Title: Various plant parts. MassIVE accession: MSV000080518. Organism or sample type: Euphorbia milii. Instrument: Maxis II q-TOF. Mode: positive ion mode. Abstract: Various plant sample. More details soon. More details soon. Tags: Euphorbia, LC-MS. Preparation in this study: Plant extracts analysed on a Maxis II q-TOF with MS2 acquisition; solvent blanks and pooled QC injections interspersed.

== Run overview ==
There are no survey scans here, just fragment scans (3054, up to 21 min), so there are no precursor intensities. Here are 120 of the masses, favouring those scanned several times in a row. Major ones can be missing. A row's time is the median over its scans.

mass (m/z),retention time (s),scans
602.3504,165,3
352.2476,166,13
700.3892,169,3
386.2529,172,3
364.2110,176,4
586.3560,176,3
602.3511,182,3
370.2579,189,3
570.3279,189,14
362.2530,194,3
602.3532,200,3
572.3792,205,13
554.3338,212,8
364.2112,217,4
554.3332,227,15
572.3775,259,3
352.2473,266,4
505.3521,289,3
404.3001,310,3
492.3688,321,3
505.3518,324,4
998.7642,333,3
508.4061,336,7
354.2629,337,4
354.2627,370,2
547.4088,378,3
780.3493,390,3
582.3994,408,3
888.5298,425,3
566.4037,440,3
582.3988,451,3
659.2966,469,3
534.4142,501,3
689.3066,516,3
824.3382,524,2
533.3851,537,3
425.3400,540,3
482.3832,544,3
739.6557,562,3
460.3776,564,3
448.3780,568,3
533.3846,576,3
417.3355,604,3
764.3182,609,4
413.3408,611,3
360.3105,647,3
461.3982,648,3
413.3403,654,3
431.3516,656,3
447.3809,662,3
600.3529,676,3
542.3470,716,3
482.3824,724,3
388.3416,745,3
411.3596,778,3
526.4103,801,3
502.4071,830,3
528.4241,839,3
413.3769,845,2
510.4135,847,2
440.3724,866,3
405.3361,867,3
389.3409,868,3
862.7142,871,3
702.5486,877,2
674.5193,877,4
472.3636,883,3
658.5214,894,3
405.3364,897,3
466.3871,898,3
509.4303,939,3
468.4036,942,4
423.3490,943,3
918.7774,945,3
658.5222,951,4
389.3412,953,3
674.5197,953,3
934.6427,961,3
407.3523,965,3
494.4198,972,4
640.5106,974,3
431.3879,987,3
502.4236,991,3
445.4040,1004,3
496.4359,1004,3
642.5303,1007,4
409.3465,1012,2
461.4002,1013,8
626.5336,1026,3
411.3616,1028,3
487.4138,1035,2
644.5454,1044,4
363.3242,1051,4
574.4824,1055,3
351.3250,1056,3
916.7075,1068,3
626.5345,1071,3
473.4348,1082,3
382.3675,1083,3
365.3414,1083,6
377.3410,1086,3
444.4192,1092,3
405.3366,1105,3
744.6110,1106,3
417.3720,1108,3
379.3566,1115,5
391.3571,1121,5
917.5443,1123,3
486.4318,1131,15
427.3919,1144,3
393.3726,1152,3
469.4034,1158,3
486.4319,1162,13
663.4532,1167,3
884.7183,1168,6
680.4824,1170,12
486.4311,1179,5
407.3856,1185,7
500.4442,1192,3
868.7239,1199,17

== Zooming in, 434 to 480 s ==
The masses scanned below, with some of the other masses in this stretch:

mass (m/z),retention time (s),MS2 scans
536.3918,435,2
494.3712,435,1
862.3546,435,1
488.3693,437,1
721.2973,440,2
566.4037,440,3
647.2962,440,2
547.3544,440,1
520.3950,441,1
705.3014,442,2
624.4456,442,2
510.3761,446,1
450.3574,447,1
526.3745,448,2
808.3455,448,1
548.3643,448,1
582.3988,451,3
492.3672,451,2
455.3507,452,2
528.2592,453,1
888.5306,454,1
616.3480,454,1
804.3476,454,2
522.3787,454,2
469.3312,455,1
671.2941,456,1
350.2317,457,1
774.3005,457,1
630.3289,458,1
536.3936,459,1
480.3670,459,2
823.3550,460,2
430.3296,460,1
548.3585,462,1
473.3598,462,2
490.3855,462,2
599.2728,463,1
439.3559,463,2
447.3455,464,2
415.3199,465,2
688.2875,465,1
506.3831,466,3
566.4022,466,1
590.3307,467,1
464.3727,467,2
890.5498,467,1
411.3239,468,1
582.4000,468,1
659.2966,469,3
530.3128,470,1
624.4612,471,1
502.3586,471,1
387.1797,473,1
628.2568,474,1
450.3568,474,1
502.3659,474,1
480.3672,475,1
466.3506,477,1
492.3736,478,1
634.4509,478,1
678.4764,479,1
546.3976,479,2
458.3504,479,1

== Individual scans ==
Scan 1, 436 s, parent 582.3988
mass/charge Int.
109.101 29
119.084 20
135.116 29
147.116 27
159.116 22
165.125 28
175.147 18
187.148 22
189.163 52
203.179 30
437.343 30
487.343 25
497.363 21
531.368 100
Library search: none. Formula candidates: C32H56NO8+, score 0.55. Under C32H56NO8+: fragments: 487.343 C30H47O5+, 203.179 C15H23+, 189.163 C14H21+, 187.148 C14H19+, 175.147 C13H19+, 159.116 C12H15+, 147.116 C11H15+, 135.116 C10H15+, 119.084 C9H11+, 109.101 C8H13+.

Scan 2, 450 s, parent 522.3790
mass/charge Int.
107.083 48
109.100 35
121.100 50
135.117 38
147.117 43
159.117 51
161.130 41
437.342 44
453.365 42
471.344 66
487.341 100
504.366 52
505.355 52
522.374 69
Ion formula probably C30H52NO6+.
Peaks: m/z 522.374 C30H52NO6+ precursor; m/z 505.355 C30H49O6+ (loss of NH3); m/z 504.366 C30H50NO5+ (loss of H2O); m/z 487.341 C30H47O5+ (loss of H2O + NH3); m/z 159.117 C12H15+; m/z 147.117 C11H15+; m/z 135.117 C10H15+; m/z 109.100 C8H13+; m/z 107.083 C8H11+

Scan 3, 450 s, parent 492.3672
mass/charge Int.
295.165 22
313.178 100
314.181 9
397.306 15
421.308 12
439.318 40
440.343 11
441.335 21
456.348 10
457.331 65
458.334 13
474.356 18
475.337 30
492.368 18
Ion C29H50NO5+, likely [M+NH4]+ of C29H46O5; structure open.
Peaks: m/z 492.368 C29H50NO5+ precursor; m/z 475.337 C29H47O5+ (loss of NH3); m/z 474.356 C29H48NO4+ (loss of H2O); m/z 457.331 C29H45O4+ (loss of H2O + NH3); m/z 456.348 C29H46NO3+ (loss of 2 H2O); m/z 439.318 C29H43O3+ (loss of 2 H2O + NH3); m/z 421.308 C29H41O2+; m/z 397.306 C27H41O2+

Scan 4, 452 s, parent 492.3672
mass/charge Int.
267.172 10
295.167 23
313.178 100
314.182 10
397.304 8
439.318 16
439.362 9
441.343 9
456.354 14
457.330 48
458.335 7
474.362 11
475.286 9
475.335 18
Ion C29H50NO5+, likely [M+NH4]+ of C29H46O5; structure open. Much of the strong signal is not assigned to this ion.

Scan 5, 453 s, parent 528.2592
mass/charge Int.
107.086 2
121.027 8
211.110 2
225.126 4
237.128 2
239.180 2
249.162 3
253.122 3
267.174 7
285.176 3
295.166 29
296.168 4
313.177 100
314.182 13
Ion C29H38NO8+, likely [M+NH4]+ of C29H34O8; structure open.
Peaks: m/z 313.177 C20H25O3+; m/z 295.166 C20H23O2+; m/z 267.174 C19H23O+; m/z 121.027 C7H5O2+

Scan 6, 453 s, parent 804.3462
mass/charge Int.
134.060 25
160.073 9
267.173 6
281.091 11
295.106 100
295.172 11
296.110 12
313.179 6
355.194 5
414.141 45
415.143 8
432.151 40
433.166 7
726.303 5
Ion formula probably C40H54NO16+. This scan alone may not settle the call.
Peaks: m/z 432.151 C18H26NO11+; m/z 414.141 C18H24NO10+; m/z 313.179 C20H25O3+; m/z 267.173 C19H23O+

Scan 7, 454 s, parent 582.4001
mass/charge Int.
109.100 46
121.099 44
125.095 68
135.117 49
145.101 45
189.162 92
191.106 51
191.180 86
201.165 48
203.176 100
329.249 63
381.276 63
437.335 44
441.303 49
Ion formula probably C32H56NO8+.
Peaks: m/z 329.249 C22H33O2+; m/z 201.165 C15H21+; m/z 191.180 C14H23+; m/z 191.106 C12H15O2+; m/z 189.162 C14H21+; m/z 145.101 C11H13+; m/z 135.117 C10H15+; m/z 125.095 C8H13O+; m/z 109.100 C8H13+

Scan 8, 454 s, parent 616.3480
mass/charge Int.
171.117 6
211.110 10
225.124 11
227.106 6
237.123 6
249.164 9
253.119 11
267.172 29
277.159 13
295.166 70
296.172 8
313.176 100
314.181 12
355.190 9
Ion C34H50NO9+, likely [M+NH4]+ of C34H46O9; structure open. Class: Prenol lipids.
Peaks: m/z 355.190 C22H27O4+; m/z 313.176 C20H25O3+; m/z 296.172 C12H26NO7+; m/z 295.166 C20H23O2+; m/z 277.159 C20H21O+; m/z 267.172 C19H23O+; m/z 253.119 C17H17O2+; m/z 249.164 C19H21+; m/z 227.106 C15H15O2+; m/z 211.110 C15H15O+; m/z 171.117 C13H15+

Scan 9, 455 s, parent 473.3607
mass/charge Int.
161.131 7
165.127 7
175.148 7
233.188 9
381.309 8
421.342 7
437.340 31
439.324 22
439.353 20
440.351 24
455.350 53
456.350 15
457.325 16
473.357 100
Ion formula probably C30H49O4+. This scan alone may not settle the call.
Peaks: m/z 473.357 C30H49O4+ precursor; m/z 457.325 C29H45O4+ (loss of CH4); m/z 455.350 C30H47O3+ (loss of H2O); m/z 439.324 C29H43O3+; m/z 437.340 C30H45O2+ (loss of 2 H2O); m/z 233.188 C16H25O+; m/z 175.148 C13H19+; m/z 165.127 C11H17O+

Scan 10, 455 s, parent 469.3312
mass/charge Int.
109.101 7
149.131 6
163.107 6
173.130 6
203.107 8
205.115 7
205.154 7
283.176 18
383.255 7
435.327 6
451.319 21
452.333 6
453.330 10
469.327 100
Ion formula C30H45O4+; adduct and structure open.
Peaks: m/z 469.327 C30H45O4+ precursor; m/z 451.319 C30H43O3+ (loss of H2O); m/z 383.255 C25H35O3+ (loss of C5H10O); m/z 203.107 C13H15O2+; m/z 173.130 C13H17+; m/z 109.101 C8H13+

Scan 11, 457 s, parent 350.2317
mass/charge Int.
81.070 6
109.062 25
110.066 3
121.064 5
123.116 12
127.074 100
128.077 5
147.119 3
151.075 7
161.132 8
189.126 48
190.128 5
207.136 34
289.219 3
Ion formula probably C20H32NO4+.
Peaks: m/z 207.136 C13H19O2+; m/z 189.126 C13H17O+; m/z 151.075 C9H11O2+; m/z 127.074 C7H11O2+; m/z 123.116 C9H15+; m/z 121.064 C8H9O+; m/z 81.070 C6H9+

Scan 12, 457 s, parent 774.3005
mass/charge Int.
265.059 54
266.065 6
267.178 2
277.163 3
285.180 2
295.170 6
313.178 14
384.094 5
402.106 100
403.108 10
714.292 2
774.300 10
Ion formula probably C40H49NNaO13+. This ion alone may not settle the call.
Peaks: m/z 774.300 C40H49NNaO13+ precursor; m/z 295.170 C20H23O2+; m/z 265.059 C18H10NaO+

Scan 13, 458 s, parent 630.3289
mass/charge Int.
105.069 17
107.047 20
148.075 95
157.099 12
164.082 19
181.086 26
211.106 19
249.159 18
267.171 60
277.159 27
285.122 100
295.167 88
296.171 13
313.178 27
Ion formula C34H48NO10+; adduct and structure open. This scan alone may not settle the call.
Peaks: m/z 313.178 C20H25O3+; m/z 295.167 C20H23O2+; m/z 277.159 C20H21O+; m/z 267.171 C19H23O+; m/z 181.086 C10H13O3+; m/z 157.099 C12H13+; m/z 107.047 C7H7O+; m/z 105.069 C8H9+

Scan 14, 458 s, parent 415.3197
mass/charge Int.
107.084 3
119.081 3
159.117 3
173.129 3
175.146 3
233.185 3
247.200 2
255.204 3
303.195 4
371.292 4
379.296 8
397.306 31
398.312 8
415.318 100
Ion formula C27H43O3+; adduct and structure open.
Peaks: m/z 415.318 C27H43O3+ precursor; m/z 397.306 C27H41O2+ (loss of H2O); m/z 379.296 C27H39O+ (loss of 2 H2O); m/z 371.292 C25H39O2+ (loss of C2H4O); m/z 303.195 C19H27O3+; m/z 175.146 C13H19+; m/z 159.117 C12H15+; m/z 107.084 C8H11+

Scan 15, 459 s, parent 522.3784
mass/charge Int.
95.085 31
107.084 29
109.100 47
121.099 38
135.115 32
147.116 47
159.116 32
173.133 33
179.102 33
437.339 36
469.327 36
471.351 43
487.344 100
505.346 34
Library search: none. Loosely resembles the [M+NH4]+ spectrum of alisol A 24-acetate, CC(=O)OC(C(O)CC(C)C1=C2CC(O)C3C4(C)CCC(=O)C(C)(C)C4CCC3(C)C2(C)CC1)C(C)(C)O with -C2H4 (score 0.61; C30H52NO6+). No confident formula. Precursor loses H2O + NH3 to 487.344.

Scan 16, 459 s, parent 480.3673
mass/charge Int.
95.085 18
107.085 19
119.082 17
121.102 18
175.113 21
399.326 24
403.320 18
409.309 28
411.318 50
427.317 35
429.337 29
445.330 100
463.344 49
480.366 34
Ion formula probably C28H50NO5+.
Peaks: m/z 480.366 C28H50NO5+ precursor; m/z 463.344 C28H47O5+ (loss of NH3); m/z 445.330 C28H45O4+ (loss of H2O + NH3); m/z 427.317 C28H43O3+ (loss of 2 H2O + NH3); m/z 409.309 C28H41O2+; m/z 403.320 C26H43O3+ (loss of C2H7NO2); m/z 399.326 C27H43O2+; m/z 175.113 C12H15O+; m/z 107.085 C8H11+; m/z 95.085 C7H11+

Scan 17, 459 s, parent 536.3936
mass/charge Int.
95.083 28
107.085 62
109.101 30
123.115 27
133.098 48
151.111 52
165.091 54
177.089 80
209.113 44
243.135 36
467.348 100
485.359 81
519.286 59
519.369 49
Ion formula probably C31H54NO6+.
Peaks: m/z 519.369 C31H51O6+ (loss of NH3); m/z 243.135 C16H19O2+; m/z 177.089 C11H13O2+; m/z 165.091 C10H13O2+; m/z 151.111 C10H15O+; m/z 123.115 C9H15+; m/z 109.101 C8H13+; m/z 107.085 C8H11+

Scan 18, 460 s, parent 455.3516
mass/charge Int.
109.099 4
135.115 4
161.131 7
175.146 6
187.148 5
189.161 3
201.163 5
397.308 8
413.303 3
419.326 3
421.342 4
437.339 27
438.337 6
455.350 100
Ion formula C30H47O3+; adduct and structure open.
Peaks: m/z 455.350 C30H47O3+ precursor; m/z 437.339 C30H45O2+ (loss of H2O); m/z 419.326 C30H43O+ (loss of 2 H2O); m/z 413.303 C27H41O3+ (loss of C3H6); m/z 397.308 C27H41O2+ (loss of C3H6O); m/z 201.163 C15H21+; m/z 189.161 C14H21+; m/z 187.148 C14H19+; m/z 175.146 C13H19+; m/z 109.099 C8H13+

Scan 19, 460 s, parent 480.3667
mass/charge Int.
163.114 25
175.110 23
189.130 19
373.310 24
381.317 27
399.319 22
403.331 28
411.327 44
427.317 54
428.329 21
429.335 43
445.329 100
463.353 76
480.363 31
Ion formula probably C28H50NO5+.
Peaks: m/z 480.363 C28H50NO5+ precursor; m/z 445.329 C28H45O4+ (loss of H2O + NH3); m/z 427.317 C28H43O3+ (loss of 2 H2O + NH3); m/z 381.317 C27H41O+; m/z 373.310 C25H41O2+; m/z 175.110 C12H15O+

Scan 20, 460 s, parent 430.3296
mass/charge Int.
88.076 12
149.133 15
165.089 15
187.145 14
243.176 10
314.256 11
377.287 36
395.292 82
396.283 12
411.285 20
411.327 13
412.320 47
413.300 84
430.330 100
Ion formula probably C27H44NO3+.
Peaks: m/z 430.330 C27H44NO3+ precursor; m/z 413.300 C27H41O3+ (loss of NH3); m/z 412.320 C27H42NO2+ (loss of H2O); m/z 395.292 C27H39O2+ (loss of H2O + NH3); m/z 377.287 C27H37O+ (loss of 2 H2O + NH3); m/z 243.176 C17H23O+; m/z 88.076 C4H10NO+

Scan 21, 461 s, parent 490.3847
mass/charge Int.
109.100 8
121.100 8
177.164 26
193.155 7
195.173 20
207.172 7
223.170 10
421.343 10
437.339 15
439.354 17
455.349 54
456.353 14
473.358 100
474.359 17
Ion C30H52NO4+, likely [M+NH4]+ of C30H48O4; structure open.
Peaks: m/z 473.358 C30H49O4+ (loss of NH3); m/z 455.349 C30H47O3+ (loss of H2O + NH3); m/z 437.339 C30H45O2+ (loss of 2 H2O + NH3); m/z 223.170 C14H23O2+; m/z 207.172 C14H23O+; m/z 195.173 C13H23O+; m/z 177.164 C13H21+; m/z 109.100 C8H13+

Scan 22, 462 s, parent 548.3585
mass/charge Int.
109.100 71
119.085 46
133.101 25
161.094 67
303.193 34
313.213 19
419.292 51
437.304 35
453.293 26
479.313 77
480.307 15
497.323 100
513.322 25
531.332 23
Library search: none. No confident formula. Precursor loses NH3 to 531.332, H2O + NH3 to 513.322.

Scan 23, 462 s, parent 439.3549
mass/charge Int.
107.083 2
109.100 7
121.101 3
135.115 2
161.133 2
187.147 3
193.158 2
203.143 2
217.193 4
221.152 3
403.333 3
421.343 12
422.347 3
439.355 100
Ion formula C30H47O2+; adduct and structure open. Class: Prenol lipids.
Peaks: m/z 439.355 C30H47O2+ precursor; m/z 421.343 C30H45O+ (loss of H2O); m/z 403.333 C30H43+ (loss of 2 H2O); m/z 221.152 C14H21O2+; m/z 217.193 C16H25+; m/z 203.143 C14H19O+; m/z 193.158 C13H21O+; m/z 187.147 C14H19+; m/z 135.115 C10H15+; m/z 109.100 C8H13+

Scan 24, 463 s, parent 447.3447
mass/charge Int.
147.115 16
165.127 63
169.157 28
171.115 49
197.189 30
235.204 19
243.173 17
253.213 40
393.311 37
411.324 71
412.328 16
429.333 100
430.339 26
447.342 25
Ion formula probably C28H47O4+.
Peaks: m/z 447.342 C28H47O4+ precursor; m/z 429.333 C28H45O3+ (loss of H2O); m/z 411.324 C28H43O2+ (loss of 2 H2O); m/z 393.311 C28H41O+ (loss of 3 H2O); m/z 253.213 C16H29O2+; m/z 243.173 C17H23O+; m/z 235.204 C16H27O+; m/z 197.189 C13H25O+; m/z 171.115 C13H15+; m/z 169.157 C11H21O+; m/z 165.127 C11H17O+; m/z 147.115 C11H15+

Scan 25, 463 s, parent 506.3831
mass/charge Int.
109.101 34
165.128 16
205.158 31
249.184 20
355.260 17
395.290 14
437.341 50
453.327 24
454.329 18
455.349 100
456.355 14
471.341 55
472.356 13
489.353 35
Ion C30H52NO5+, likely [M+NH4]+ of C30H48O5; structure open.
Peaks: m/z 489.353 C30H49O5+ (loss of NH3); m/z 471.341 C30H47O4+ (loss of H2O + NH3); m/z 454.329 C29H44NO3+; m/z 395.290 C27H39O2+; m/z 249.184 C16H25O2+; m/z 205.158 C14H21O+; m/z 165.128 C11H17O+; m/z 109.101 C8H13+

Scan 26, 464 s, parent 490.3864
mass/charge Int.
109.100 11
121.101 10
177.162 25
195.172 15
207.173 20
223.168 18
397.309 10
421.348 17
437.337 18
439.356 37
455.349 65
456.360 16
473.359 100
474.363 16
Ion formula probably C30H52NO4+.
Peaks: m/z 473.359 C30H49O4+ (loss of NH3); m/z 455.349 C30H47O3+ (loss of H2O + NH3); m/z 437.337 C30H45O2+ (loss of 2 H2O + NH3); m/z 397.309 C27H41O2+; m/z 223.168 C14H23O2+; m/z 207.173 C14H23O+; m/z 195.172 C13H23O+; m/z 177.162 C13H21+; m/z 109.100 C8H13+

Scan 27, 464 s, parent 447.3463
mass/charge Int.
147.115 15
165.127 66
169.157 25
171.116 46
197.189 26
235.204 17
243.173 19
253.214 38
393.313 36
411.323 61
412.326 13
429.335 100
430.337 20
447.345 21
Ion formula probably C28H47O4+.
Peaks: m/z 447.345 C28H47O4+ precursor; m/z 429.335 C28H45O3+ (loss of H2O); m/z 411.323 C28H43O2+ (loss of 2 H2O); m/z 393.313 C28H41O+ (loss of 3 H2O); m/z 253.214 C16H29O2+; m/z 243.173 C17H23O+; m/z 235.204 C16H27O+; m/z 197.189 C13H25O+; m/z 171.116 C13H15+; m/z 169.157 C11H21O+; m/z 165.127 C11H17O+; m/z 147.115 C11H15+

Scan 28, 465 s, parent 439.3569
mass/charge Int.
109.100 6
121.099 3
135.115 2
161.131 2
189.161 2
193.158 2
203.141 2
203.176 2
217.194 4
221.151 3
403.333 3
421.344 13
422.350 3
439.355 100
Ion formula C30H47O2+; adduct and structure open. Class: Prenol lipids.
Peaks: m/z 439.355 C30H47O2+ precursor; m/z 421.344 C30H45O+ (loss of H2O); m/z 403.333 C30H43+ (loss of 2 H2O); m/z 221.151 C14H21O2+; m/z 217.194 C16H25+; m/z 203.141 C14H19O+; m/z 193.158 C13H21O+; m/z 189.161 C14H21+; m/z 135.115 C10H15+; m/z 109.100 C8H13+

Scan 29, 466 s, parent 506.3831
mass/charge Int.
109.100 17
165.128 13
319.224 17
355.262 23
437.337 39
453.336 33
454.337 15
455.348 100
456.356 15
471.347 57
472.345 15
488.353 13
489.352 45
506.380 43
Ion formula probably C30H52NO5+.
Peaks: m/z 506.380 C30H52NO5+ precursor; m/z 489.352 C30H49O5+ (loss of NH3); m/z 472.345 C29H46NO4+; m/z 471.347 C30H47O4+ (loss of H2O + NH3); m/z 453.336 C30H45O3+ (loss of 2 H2O + NH3); m/z 319.224 C20H31O3+; m/z 165.128 C11H17O+; m/z 109.100 C8H13+

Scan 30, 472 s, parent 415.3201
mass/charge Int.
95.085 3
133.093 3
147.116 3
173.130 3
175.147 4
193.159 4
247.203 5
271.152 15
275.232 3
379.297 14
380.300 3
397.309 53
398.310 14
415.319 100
Ion C27H43O3+, likely [M+H]+ of C27H42O3; structure open.
Peaks: m/z 415.319 C27H43O3+ precursor; m/z 397.309 C27H41O2+ (loss of H2O); m/z 379.297 C27H39O+ (loss of 2 H2O); m/z 247.203 C17H27O+; m/z 193.159 C13H21O+; m/z 175.147 C13H19+; m/z 147.116 C11H15+; m/z 95.085 C7H11+

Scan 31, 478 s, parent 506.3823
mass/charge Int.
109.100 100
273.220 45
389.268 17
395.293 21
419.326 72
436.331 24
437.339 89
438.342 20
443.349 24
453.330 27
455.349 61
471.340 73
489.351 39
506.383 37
Ion C30H52NO5+, likely [M+NH4]+ of C30H48O5; structure open.

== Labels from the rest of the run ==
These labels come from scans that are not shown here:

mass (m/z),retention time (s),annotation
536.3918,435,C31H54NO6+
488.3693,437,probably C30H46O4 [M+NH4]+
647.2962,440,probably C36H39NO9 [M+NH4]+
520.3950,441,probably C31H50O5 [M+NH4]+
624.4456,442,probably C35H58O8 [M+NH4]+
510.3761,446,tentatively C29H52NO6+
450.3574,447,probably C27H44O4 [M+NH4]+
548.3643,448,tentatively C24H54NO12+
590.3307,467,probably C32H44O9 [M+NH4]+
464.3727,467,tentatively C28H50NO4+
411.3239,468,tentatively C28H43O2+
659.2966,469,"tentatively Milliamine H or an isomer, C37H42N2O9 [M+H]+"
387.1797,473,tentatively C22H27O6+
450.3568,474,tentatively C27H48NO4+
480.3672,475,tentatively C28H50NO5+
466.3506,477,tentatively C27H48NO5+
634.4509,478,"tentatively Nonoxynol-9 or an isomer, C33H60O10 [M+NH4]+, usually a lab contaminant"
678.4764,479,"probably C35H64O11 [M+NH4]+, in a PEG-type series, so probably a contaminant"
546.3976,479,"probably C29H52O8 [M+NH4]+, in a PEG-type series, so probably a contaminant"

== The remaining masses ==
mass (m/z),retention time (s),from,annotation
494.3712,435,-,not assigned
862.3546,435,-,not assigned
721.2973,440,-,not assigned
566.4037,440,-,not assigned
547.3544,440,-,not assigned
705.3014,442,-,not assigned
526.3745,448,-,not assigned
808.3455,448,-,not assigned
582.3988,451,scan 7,tentatively C32H56NO8+
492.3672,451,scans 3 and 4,probably C29H46O5 [M+NH4]+
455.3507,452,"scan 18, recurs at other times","C30H47O3+ (perhaps background, or a peak's tail)"
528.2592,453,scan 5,probably C29H34O8 [M+NH4]+
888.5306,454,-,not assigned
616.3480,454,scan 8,probably C34H46O9 [M+NH4]+
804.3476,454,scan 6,tentatively C40H54NO16+
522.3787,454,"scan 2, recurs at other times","tentatively C30H52NO6+ (perhaps background, or a peak's tail)"
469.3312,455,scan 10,C30H45O4+
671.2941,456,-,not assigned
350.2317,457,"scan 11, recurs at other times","tentatively C20H32NO4+ (perhaps background, or a peak's tail)"
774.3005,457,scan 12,tentatively C40H49NNaO13+
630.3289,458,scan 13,probably C34H48NO10+
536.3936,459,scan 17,tentatively C31H54NO6+
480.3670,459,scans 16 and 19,tentatively C28H50NO5+
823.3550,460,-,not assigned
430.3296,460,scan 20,tentatively C27H44NO3+
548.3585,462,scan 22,not assigned
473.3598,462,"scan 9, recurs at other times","tentatively C30H49O4+ (perhaps background, or a peak's tail)"
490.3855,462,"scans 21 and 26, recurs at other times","probably C30H48O4 [M+NH4]+ (perhaps background, or a peak's tail)"
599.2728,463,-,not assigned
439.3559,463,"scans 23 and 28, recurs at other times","C30H47O2+ (perhaps background, or a peak's tail)"
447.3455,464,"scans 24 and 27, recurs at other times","tentatively C28H47O4+ (perhaps background, or a peak's tail)"
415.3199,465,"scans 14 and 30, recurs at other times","probably C27H42O3 [M+H]+ (perhaps background, or a peak's tail)"
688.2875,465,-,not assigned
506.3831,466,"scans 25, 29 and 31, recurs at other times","probably C30H48O5 [M+NH4]+ (perhaps background, or a peak's tail)"
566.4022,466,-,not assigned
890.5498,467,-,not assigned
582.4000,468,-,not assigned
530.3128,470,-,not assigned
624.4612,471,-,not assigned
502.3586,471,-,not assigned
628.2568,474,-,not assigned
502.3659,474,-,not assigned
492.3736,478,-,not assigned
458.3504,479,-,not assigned